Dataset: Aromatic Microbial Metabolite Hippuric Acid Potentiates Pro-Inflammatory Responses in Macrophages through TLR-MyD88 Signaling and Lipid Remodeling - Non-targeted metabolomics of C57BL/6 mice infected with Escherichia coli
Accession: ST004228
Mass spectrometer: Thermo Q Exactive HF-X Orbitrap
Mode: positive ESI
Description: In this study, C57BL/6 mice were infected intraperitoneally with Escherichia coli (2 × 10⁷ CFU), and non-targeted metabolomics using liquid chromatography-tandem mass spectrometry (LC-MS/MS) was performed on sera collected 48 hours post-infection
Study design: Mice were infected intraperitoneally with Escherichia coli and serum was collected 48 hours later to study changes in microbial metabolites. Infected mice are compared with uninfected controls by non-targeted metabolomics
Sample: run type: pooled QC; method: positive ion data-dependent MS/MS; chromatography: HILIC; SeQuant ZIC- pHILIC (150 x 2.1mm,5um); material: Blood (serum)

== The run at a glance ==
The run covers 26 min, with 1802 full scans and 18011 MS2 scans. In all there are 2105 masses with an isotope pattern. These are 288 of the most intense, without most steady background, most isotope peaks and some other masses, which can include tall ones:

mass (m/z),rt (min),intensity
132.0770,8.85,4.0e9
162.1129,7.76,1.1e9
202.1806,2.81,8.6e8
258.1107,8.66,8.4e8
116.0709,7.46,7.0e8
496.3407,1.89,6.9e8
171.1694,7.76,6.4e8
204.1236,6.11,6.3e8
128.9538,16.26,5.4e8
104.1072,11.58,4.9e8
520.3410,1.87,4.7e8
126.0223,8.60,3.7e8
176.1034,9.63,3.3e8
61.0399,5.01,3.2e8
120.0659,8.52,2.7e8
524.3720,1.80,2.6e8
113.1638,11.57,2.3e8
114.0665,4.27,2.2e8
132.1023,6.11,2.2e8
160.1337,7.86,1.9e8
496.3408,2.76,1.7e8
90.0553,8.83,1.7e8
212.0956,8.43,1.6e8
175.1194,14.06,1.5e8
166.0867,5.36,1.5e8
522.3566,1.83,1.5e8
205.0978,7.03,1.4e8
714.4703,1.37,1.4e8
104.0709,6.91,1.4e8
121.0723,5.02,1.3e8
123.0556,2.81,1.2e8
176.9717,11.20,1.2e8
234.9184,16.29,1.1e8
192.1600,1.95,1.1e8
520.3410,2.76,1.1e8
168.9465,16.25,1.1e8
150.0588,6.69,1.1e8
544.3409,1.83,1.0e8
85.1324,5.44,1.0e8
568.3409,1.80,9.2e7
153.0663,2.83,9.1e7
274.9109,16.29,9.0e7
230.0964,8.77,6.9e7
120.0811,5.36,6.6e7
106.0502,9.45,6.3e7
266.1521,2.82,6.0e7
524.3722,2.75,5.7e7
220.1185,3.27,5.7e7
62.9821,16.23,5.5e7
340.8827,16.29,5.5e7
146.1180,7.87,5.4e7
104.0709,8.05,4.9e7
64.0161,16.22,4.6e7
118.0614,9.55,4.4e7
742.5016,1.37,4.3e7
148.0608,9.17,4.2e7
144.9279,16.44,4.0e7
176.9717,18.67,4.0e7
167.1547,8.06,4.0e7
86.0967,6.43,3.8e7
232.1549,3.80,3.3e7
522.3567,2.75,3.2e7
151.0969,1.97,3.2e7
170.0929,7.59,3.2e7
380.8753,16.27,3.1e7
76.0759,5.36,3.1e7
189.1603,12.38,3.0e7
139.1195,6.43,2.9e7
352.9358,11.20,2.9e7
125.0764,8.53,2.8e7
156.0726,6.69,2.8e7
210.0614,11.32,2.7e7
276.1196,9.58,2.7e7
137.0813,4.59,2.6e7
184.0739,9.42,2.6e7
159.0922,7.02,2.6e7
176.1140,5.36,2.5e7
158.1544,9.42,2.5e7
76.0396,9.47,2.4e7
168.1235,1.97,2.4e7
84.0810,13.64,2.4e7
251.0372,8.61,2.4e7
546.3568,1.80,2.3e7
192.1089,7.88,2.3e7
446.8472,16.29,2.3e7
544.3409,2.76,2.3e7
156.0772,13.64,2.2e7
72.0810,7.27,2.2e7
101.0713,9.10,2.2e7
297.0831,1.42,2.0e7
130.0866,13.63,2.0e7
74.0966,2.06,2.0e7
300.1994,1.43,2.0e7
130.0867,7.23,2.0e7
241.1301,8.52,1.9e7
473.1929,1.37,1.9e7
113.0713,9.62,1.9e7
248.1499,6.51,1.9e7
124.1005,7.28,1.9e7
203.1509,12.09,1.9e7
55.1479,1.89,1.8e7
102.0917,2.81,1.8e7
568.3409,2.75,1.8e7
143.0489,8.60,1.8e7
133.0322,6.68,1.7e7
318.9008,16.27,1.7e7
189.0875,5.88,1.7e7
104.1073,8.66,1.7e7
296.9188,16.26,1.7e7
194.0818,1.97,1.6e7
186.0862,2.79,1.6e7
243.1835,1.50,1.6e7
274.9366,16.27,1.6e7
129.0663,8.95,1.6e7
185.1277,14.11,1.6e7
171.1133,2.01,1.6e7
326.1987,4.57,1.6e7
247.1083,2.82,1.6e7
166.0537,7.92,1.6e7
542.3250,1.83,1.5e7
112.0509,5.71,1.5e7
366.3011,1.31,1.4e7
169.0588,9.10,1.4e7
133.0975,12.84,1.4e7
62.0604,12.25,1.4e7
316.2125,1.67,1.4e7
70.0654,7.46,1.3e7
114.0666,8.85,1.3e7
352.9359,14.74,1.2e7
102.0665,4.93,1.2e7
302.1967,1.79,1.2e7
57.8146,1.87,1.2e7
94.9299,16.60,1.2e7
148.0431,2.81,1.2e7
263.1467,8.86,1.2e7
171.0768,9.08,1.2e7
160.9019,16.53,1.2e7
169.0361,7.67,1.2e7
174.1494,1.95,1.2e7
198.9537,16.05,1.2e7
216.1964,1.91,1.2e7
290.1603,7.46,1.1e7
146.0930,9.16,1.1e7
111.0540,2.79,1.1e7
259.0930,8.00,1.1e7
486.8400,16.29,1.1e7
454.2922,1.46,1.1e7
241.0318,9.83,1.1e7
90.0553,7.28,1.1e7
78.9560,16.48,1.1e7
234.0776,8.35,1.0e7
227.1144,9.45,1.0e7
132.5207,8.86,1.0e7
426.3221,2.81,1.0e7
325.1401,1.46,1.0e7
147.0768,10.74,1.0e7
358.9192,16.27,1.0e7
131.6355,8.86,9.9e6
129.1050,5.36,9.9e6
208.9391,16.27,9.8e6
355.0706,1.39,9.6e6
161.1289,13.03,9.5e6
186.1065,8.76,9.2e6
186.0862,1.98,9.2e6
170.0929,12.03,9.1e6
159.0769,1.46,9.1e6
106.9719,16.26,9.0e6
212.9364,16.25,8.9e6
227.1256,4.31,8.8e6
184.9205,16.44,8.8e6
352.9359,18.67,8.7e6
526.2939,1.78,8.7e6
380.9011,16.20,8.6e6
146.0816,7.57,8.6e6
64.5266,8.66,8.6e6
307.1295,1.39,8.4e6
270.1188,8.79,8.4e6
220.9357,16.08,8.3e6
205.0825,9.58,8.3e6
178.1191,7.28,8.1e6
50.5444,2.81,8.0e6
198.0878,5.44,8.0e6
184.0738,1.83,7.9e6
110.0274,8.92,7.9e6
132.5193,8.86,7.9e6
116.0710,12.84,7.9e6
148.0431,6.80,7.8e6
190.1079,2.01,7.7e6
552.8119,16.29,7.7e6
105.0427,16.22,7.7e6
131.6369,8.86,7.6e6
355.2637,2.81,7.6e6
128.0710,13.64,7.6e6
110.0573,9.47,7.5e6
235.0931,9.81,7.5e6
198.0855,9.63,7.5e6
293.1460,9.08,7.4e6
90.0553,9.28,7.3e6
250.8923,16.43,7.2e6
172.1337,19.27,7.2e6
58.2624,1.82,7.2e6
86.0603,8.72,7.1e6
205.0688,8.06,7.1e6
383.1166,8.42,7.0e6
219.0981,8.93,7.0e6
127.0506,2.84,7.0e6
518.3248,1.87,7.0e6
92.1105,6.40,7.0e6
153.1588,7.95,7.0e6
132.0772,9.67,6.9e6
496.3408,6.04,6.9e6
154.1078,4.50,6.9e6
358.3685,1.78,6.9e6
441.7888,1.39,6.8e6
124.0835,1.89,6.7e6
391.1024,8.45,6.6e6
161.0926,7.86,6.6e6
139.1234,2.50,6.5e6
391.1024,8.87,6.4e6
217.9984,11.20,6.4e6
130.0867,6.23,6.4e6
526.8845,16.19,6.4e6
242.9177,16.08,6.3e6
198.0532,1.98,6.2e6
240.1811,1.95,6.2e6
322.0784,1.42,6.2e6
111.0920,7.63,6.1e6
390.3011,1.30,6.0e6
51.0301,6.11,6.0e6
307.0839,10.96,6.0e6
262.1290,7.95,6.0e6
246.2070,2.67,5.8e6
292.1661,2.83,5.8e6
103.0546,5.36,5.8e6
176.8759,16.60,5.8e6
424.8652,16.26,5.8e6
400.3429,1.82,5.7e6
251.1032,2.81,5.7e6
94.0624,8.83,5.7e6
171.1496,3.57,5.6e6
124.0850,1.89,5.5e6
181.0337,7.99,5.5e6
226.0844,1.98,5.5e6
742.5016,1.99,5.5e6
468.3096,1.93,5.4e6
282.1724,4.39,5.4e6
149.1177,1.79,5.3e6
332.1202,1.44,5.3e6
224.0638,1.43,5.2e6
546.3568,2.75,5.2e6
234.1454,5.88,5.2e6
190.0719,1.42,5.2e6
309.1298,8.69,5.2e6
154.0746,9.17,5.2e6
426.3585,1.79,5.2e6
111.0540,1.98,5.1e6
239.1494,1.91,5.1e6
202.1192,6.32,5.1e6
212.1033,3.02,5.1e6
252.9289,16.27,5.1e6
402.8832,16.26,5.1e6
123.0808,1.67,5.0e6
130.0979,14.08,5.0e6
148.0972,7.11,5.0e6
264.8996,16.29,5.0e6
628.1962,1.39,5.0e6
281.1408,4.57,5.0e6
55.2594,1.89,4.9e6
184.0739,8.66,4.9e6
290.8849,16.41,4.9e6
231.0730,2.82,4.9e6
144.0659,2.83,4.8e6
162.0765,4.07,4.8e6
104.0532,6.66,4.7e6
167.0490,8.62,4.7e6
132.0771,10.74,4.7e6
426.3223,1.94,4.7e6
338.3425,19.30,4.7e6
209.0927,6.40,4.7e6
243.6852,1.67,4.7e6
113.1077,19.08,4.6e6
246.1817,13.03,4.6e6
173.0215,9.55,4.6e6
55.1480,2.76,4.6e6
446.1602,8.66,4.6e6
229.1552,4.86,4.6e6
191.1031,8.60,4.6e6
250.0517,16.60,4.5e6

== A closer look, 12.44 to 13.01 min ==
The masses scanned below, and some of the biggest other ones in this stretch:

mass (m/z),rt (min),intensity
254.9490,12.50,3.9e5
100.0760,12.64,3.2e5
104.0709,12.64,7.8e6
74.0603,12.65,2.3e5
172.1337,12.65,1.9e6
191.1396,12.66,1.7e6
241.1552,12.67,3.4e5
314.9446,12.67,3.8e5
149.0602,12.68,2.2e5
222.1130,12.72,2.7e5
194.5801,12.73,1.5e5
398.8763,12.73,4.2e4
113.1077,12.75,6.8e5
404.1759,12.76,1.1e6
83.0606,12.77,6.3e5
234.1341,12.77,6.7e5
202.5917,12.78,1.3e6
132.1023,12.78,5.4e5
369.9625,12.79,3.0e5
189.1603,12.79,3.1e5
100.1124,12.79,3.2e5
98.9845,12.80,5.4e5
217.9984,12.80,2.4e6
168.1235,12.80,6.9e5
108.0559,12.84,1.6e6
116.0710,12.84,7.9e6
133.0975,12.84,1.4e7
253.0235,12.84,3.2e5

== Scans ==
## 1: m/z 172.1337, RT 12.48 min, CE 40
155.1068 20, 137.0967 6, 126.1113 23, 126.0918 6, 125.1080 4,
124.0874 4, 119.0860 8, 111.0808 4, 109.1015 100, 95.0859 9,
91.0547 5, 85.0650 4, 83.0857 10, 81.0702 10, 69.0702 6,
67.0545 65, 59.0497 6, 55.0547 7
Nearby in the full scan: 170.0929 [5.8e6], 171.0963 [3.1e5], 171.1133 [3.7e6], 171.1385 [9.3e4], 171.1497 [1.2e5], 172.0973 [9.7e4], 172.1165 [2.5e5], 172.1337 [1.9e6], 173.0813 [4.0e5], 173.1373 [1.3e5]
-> Composition C9H18NO2+; not identified further.
Peak formulas, by exact mass: 55.0547 C4H7+; 59.0497 C3H7O+; 67.0545 C5H7+; 69.0702 C5H9+; 81.0702 C6H9+; 83.0857 C6H11+; 91.0547 C7H7+; 95.0859 C7H11+; 109.1015 C8H13+; 111.0808 C7H11O+; 119.0860 C9H11+; 137.0967 C9H13O+; 155.1068 C9H15O2+

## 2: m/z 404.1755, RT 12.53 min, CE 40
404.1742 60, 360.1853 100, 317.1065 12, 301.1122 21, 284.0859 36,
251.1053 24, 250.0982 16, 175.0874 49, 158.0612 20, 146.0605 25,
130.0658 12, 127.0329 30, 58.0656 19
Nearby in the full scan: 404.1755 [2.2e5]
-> Losses from the precursor: CO2 to 360.1853. Low-mass fragments fit 130.0658 C9H8N+, 58.0656 C3H8N+. No confident formula. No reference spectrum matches.

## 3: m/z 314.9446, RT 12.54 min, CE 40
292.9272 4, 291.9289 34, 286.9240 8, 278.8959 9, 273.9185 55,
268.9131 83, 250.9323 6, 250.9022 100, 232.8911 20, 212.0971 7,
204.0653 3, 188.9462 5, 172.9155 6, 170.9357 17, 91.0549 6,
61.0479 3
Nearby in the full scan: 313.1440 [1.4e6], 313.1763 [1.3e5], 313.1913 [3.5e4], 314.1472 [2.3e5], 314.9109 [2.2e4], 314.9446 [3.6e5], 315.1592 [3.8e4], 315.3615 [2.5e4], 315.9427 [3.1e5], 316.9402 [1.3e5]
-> Likely inorganic or metal-containing ion.

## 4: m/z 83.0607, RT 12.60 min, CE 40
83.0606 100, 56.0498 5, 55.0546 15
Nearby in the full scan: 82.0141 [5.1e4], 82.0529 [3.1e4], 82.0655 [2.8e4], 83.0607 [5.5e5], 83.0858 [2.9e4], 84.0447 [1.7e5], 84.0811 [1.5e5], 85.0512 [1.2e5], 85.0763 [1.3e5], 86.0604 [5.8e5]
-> Composition C4H7N2+; not identified further. May be an in-source fragment.

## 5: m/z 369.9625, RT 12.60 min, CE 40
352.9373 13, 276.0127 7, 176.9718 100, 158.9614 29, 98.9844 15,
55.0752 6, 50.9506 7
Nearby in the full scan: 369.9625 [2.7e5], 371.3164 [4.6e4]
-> Likely inorganic or metal-containing ion.

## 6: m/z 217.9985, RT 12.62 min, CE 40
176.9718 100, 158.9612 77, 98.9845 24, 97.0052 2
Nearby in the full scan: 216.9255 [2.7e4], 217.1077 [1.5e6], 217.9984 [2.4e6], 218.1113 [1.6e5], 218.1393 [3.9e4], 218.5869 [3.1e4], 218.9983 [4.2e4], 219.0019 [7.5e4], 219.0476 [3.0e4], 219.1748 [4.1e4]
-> Ion formula probably C3H10NO6P2+. Class: Organic phosphonic acids and derivatives.
Peak formulas, by exact mass: 158.9612 CH5O5P2+; 176.9718 CH7O6P2+

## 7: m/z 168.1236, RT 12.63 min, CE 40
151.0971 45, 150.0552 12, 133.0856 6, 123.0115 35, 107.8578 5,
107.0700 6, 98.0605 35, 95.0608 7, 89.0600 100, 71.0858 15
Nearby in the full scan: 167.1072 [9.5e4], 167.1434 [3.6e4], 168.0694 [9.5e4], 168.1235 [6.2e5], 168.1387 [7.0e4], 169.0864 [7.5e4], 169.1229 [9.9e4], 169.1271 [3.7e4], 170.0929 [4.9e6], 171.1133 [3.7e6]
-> Composition C6H18NO4+; not identified further. Class: Organooxygen compounds.
Peak formulas, by exact mass: 71.0858 C5H11+; 89.0600 C4H9O2+; 107.0700 C4H11O3+; 133.0856 C6H13O3+; 151.0971 C6H15O4+

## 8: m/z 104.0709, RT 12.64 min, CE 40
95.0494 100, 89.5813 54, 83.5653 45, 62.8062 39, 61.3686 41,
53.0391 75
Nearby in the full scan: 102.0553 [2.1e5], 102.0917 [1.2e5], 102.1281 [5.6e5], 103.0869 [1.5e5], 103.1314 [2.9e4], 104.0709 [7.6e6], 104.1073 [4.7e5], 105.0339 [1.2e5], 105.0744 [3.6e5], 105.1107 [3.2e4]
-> Ion formula probably C4H10NO2+. A better scan would help confirm this. Some main peaks are unassigned, so the spectrum may be mixed.

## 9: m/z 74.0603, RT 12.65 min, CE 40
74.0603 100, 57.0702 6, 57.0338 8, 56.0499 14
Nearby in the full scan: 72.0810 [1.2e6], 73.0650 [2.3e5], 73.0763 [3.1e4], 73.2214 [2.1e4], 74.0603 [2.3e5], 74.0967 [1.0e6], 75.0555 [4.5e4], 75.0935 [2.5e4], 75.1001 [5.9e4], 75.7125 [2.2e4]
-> Likely formula C3H7NO ([M+H]+, ion C3H8NO+). The spectrum may be mixed.
Peak formulas, by exact mass: 56.0499 C3H6N+; 57.0338 C3H5O+; 74.0603 C3H8NO+ (precursor)
Possible structures for C3H7NO [M+H]+ (probability): Aminoacetone, CC(=O)CN 0.36; something else 0.64

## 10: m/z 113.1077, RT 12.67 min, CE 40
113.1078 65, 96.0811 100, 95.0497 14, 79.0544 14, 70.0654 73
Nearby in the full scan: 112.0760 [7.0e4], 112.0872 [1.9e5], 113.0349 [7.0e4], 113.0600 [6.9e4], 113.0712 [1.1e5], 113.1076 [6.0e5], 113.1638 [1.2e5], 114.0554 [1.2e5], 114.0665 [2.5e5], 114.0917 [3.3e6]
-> Likely formula C6H12N2 ([M+H]+, ion C6H13N2+).
Peak formulas, by exact mass: 70.0654 C4H8N+; 96.0811 C6H10N+; 113.1078 C6H13N2+ (precursor)
Possible structures for C6H12N2 [M+H]+ (probability): 2,4,5-trimethyl-2,3-dihydro-1H-imidazole, CC1=C(C)NC(C)N1 0.12; 5,6-dimethyl-1,2,3,6-tetrahydropyrazine, CC1=NCCNC1C 0.05; 2,4-dimethyl-1,2,3,4-tetrahydropyrimidine, CC1C=CNC(C)N1 0.04; 1-methylpiperidin-4-imine, CN1CCC(=N)CC1 0.03; something else 0.76

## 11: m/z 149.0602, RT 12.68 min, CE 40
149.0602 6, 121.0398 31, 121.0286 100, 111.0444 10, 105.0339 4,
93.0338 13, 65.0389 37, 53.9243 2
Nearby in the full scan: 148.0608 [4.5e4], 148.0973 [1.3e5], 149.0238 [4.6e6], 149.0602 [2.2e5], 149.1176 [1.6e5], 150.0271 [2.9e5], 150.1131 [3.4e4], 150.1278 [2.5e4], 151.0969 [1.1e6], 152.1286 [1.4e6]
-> Composition C9H9O2+; not identified further.
Peak formulas, by exact mass: 65.0389 C5H5+; 93.0338 C6H5O+; 105.0339 C7H5O+; 111.0444 C6H7O2+; 121.0286 C7H5O2+; 149.0602 C9H9O2+ (precursor)
Possible structures for C9H10O3 [M+H-H2O]+ (probability): Ethyl salicylate, CCOC(=O)c1ccccc1O 0.20; 2-Ethoxybenzoic acid, CCOc1ccccc1C(=O)O 0.03; something else 0.77

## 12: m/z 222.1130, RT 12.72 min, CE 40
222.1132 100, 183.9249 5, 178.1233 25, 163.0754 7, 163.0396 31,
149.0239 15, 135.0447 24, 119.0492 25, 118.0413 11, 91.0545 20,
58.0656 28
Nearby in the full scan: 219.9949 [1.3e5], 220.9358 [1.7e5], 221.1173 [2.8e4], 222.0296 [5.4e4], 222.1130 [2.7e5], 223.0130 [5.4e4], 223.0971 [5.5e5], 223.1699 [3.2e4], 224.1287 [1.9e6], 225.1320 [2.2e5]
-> Composition C12H16NO3+; not identified further.
Peak formulas, by exact mass: 58.0656 C3H8N+; 91.0545 C7H7+; 118.0413 C8H6O+•; 119.0492 C8H7O+; 135.0447 C8H7O2+; 149.0239 C8H5O3+; 163.0396 C9H7O3+; 163.0754 C10H11O2+; 178.1233 C11H16NO+; 222.1132 C12H16NO3+ (precursor)
Possible structures for C12H16NO3 [M]+ (probability): C[N+](C)(C)CC(=O)c1ccc(C(=O)O)cc1 (in silico) 0.09; C[N+](C)(C)C(C(=O)O)C(=O)c1ccccc1 (in silico) 0.07; something else 0.84

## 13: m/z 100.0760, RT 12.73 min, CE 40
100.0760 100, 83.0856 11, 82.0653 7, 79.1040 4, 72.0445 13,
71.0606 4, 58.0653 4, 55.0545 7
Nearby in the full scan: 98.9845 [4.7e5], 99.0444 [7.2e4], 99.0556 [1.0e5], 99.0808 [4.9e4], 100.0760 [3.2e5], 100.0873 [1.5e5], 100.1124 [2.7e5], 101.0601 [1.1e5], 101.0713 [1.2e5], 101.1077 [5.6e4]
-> Composition C5H10NO+; not identified further.
Peak formulas, by exact mass: 55.0545 C4H7+; 58.0653 C3H8N+; 72.0445 C3H6NO+; 82.0653 C5H8N+; 100.0760 C5H10NO+ (precursor)
Possible structures for C5H9NO [M+H]+ (probability): Butyl isocyanate, CCCCN=C=O 0.12; something else 0.88

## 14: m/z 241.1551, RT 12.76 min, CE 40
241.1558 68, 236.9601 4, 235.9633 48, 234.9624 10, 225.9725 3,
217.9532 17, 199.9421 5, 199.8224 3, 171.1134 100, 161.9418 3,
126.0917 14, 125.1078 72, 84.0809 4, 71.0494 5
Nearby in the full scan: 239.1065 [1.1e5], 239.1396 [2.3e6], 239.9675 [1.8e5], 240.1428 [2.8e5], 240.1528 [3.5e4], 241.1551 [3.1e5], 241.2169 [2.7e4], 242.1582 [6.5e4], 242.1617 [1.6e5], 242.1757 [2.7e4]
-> Composition C12H21N2O3+; not identified further. Class: Carboxylic acids and derivatives.
Peak formulas, by exact mass: 71.0494 C4H7O+; 125.1078 C7H13N2+; 126.0917 C7H12NO+; 171.1134 C8H15N2O2+; 241.1558 C12H21N2O3+ (precursor)

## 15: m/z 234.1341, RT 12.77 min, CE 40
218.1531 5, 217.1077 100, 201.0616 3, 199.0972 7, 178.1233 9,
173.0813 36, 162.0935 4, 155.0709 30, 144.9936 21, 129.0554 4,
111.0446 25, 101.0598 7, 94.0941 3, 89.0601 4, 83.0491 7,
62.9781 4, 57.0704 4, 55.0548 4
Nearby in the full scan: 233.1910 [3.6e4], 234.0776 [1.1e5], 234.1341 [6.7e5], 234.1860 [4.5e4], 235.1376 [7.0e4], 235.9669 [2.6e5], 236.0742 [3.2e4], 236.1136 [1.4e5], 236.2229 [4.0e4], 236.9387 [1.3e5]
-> Composition C10H20NO5+; not identified further.
Peak formulas, by exact mass: 55.0548 C4H7+; 83.0491 C5H7O+; 89.0601 C4H9O2+; 101.0598 C5H9O2+; 111.0446 C6H7O2+; 155.0709 C8H11O3+; 173.0813 C8H13O4+; 199.0972 C10H15O4+; 217.1077 C10H17O5+

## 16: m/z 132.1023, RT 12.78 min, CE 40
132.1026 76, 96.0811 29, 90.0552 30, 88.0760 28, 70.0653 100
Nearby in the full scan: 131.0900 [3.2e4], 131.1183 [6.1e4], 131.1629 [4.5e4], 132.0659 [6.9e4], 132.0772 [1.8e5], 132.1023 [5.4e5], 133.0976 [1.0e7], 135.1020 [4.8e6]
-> Likely formula C6H13NO2 ([M+H]+, ion C6H14NO2+).
Peak formulas, by exact mass: 70.0653 C4H8N+; 88.0760 C4H10NO+; 90.0552 C3H8NO2+; 96.0811 C6H10N+; 132.1026 C6H14NO2+ (precursor)
Possible structures for C6H13NO2 [M+H]+ (probability): 4-(2-Hydroxyethyl)morpholine, OCCN1CCOCC1 0.36; something else 0.64

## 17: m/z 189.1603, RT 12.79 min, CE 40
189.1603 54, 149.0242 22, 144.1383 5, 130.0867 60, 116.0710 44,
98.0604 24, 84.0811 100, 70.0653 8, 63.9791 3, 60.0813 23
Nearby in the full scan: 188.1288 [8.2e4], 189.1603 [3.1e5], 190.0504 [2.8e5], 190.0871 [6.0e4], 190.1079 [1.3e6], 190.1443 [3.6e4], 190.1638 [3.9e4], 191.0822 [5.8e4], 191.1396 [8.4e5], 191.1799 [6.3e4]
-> Composition C9H21N2O2+; not identified further. Class: Carboxylic acids and derivatives.
Peak formulas, by exact mass: 60.0813 C3H10N+; 70.0653 C4H8N+; 84.0811 C5H10N+; 98.0604 C5H8NO+; 116.0710 C5H10NO2+; 130.0867 C6H12NO2+; 144.1383 C8H18NO+; 189.1603 C9H21N2O2+ (precursor)

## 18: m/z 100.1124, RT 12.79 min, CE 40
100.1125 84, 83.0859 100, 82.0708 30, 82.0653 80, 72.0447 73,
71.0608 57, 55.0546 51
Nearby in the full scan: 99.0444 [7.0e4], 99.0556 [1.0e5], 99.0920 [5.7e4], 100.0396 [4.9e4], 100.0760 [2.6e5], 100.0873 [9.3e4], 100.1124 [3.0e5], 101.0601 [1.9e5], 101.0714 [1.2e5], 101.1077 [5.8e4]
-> Composition C6H14N+; not identified further. The spectrum may be mixed.

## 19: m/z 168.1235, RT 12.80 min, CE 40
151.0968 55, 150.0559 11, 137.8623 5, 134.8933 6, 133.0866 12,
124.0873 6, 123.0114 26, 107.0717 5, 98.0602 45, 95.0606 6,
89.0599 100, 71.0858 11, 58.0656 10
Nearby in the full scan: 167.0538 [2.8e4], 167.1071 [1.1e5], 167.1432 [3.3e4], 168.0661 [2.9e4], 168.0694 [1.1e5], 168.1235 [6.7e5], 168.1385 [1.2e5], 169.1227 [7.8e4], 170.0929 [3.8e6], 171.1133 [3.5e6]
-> Composition C6H18NO4+; not identified further. Class: Organooxygen compounds.
Peak formulas, by exact mass: 71.0858 C5H11+; 89.0599 C4H9O2+; 133.0866 C6H13O3+; 151.0968 C6H15O4+

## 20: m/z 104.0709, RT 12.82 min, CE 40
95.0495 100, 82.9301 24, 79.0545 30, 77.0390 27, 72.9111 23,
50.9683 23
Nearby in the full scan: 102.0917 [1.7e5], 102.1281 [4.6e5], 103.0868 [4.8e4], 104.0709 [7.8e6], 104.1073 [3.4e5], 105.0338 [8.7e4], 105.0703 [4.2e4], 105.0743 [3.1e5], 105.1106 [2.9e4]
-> Ion formula probably C4H10NO2+. Some main peaks are unassigned, so the spectrum may be mixed.

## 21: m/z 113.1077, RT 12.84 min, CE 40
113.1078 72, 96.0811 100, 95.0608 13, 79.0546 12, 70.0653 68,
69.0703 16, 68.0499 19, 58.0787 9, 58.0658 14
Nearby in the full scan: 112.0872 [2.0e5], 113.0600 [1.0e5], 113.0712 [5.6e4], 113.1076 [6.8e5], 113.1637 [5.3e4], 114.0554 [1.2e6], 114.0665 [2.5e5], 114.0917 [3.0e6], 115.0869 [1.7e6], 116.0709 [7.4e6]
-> Composition C6H13N2+; not identified further.
Peak formulas, by exact mass: 58.0658 C3H8N+; 68.0499 C4H6N+; 69.0703 C5H9+; 70.0653 C4H8N+; 96.0811 C6H10N+; 113.1078 C6H13N2+ (precursor)

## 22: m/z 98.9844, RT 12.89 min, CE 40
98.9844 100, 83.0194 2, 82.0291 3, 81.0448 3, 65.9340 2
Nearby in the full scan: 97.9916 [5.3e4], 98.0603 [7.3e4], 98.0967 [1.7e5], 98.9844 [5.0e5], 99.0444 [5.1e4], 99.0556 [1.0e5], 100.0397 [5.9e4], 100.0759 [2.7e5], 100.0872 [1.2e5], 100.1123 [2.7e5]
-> Composition H4O4P+; not identified further. May be an in-source fragment.

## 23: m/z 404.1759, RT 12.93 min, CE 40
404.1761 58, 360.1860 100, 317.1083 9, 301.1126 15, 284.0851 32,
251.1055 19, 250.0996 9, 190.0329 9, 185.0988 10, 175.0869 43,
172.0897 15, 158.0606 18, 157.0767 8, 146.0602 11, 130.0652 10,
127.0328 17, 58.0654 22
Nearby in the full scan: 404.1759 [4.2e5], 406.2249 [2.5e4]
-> Losses from the precursor: CO2 to 360.1860. Low-mass fragments fit 157.0767 C10H9N2+, 130.0652 C9H8N+, 58.0654 C3H8N+. Ranked ion formulas (unconfirmed): C19H26N5O3S+, score 0.49. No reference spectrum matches.

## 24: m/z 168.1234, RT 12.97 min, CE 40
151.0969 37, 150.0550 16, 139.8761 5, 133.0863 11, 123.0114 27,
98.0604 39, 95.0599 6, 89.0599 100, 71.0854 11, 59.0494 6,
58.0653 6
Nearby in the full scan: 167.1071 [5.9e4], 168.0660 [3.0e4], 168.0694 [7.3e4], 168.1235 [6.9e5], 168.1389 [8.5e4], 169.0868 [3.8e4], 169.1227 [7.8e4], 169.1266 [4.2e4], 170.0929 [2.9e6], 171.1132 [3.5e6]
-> Composition C6H18NO4+; not identified further. Class: Organooxygen compounds.
Peak formulas, by exact mass: 59.0494 C3H7O+; 71.0854 C5H11+; 89.0599 C4H9O2+; 133.0863 C6H13O3+; 151.0969 C6H15O4+

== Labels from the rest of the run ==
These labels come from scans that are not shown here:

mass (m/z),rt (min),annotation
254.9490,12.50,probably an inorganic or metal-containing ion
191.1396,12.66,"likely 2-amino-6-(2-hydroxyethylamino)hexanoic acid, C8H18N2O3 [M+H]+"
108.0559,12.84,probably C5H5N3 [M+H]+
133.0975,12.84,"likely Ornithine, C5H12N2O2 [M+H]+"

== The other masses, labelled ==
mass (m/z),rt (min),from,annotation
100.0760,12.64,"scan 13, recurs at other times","C5H10NO+ (perhaps background, or a peak's tail)"
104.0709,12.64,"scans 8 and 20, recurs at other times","tentatively C4H10NO2+ (the spectrum may be mixed) (perhaps background, or a peak's tail)"
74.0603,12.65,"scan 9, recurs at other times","probably C3H7NO [M+H]+ (the spectrum may be mixed) (perhaps background, or a peak's tail)"
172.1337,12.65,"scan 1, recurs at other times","C9H18NO2+ (perhaps background, or a peak's tail)"
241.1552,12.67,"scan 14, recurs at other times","C12H21N2O3+ (perhaps background, or a peak's tail)"
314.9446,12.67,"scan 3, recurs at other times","probably an inorganic or metal-containing ion (perhaps background, or a peak's tail)"
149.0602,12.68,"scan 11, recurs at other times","C9H9O2+ (perhaps background, or a peak's tail)"
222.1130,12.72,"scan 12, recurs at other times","C12H16NO3+ (perhaps background, or a peak's tail)"
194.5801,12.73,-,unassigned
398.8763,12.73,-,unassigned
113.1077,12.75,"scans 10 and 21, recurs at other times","probably C6H12N2 [M+H]+ (perhaps background, or a peak's tail)"
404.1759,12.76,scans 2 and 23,unassigned
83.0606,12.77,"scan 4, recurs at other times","probably C4H7N2+ (perhaps background, or a peak's tail)"
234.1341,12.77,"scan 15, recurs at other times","C10H20NO5+ (perhaps background, or a peak's tail)"
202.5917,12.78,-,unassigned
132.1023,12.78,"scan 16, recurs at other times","probably C6H13NO2 [M+H]+ (perhaps background, or a peak's tail)"
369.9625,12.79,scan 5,probably an inorganic or metal-containing ion
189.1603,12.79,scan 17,C9H21N2O2+
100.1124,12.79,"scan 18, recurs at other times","probably C6H14N+ (the spectrum may be mixed) (perhaps background, or a peak's tail)"
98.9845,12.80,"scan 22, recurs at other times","probably H4O4P+ (perhaps background, or a peak's tail)"
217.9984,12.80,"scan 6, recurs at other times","tentatively C3H10NO6P2+ (perhaps background, or a peak's tail)"
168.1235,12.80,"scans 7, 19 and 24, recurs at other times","C6H18NO4+ (perhaps background, or a peak's tail)"
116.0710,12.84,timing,probably [M+H-NH3]+ of the molecule that gives 133.0975 (likely Ornithine)
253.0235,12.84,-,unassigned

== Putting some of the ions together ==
- At 12.84 min, 2 masses probably come from one molecule, likely Ornithine (C5H12N2O2): 133.0975 [M+H]+ and 116.0710 [M+H-NH3]+.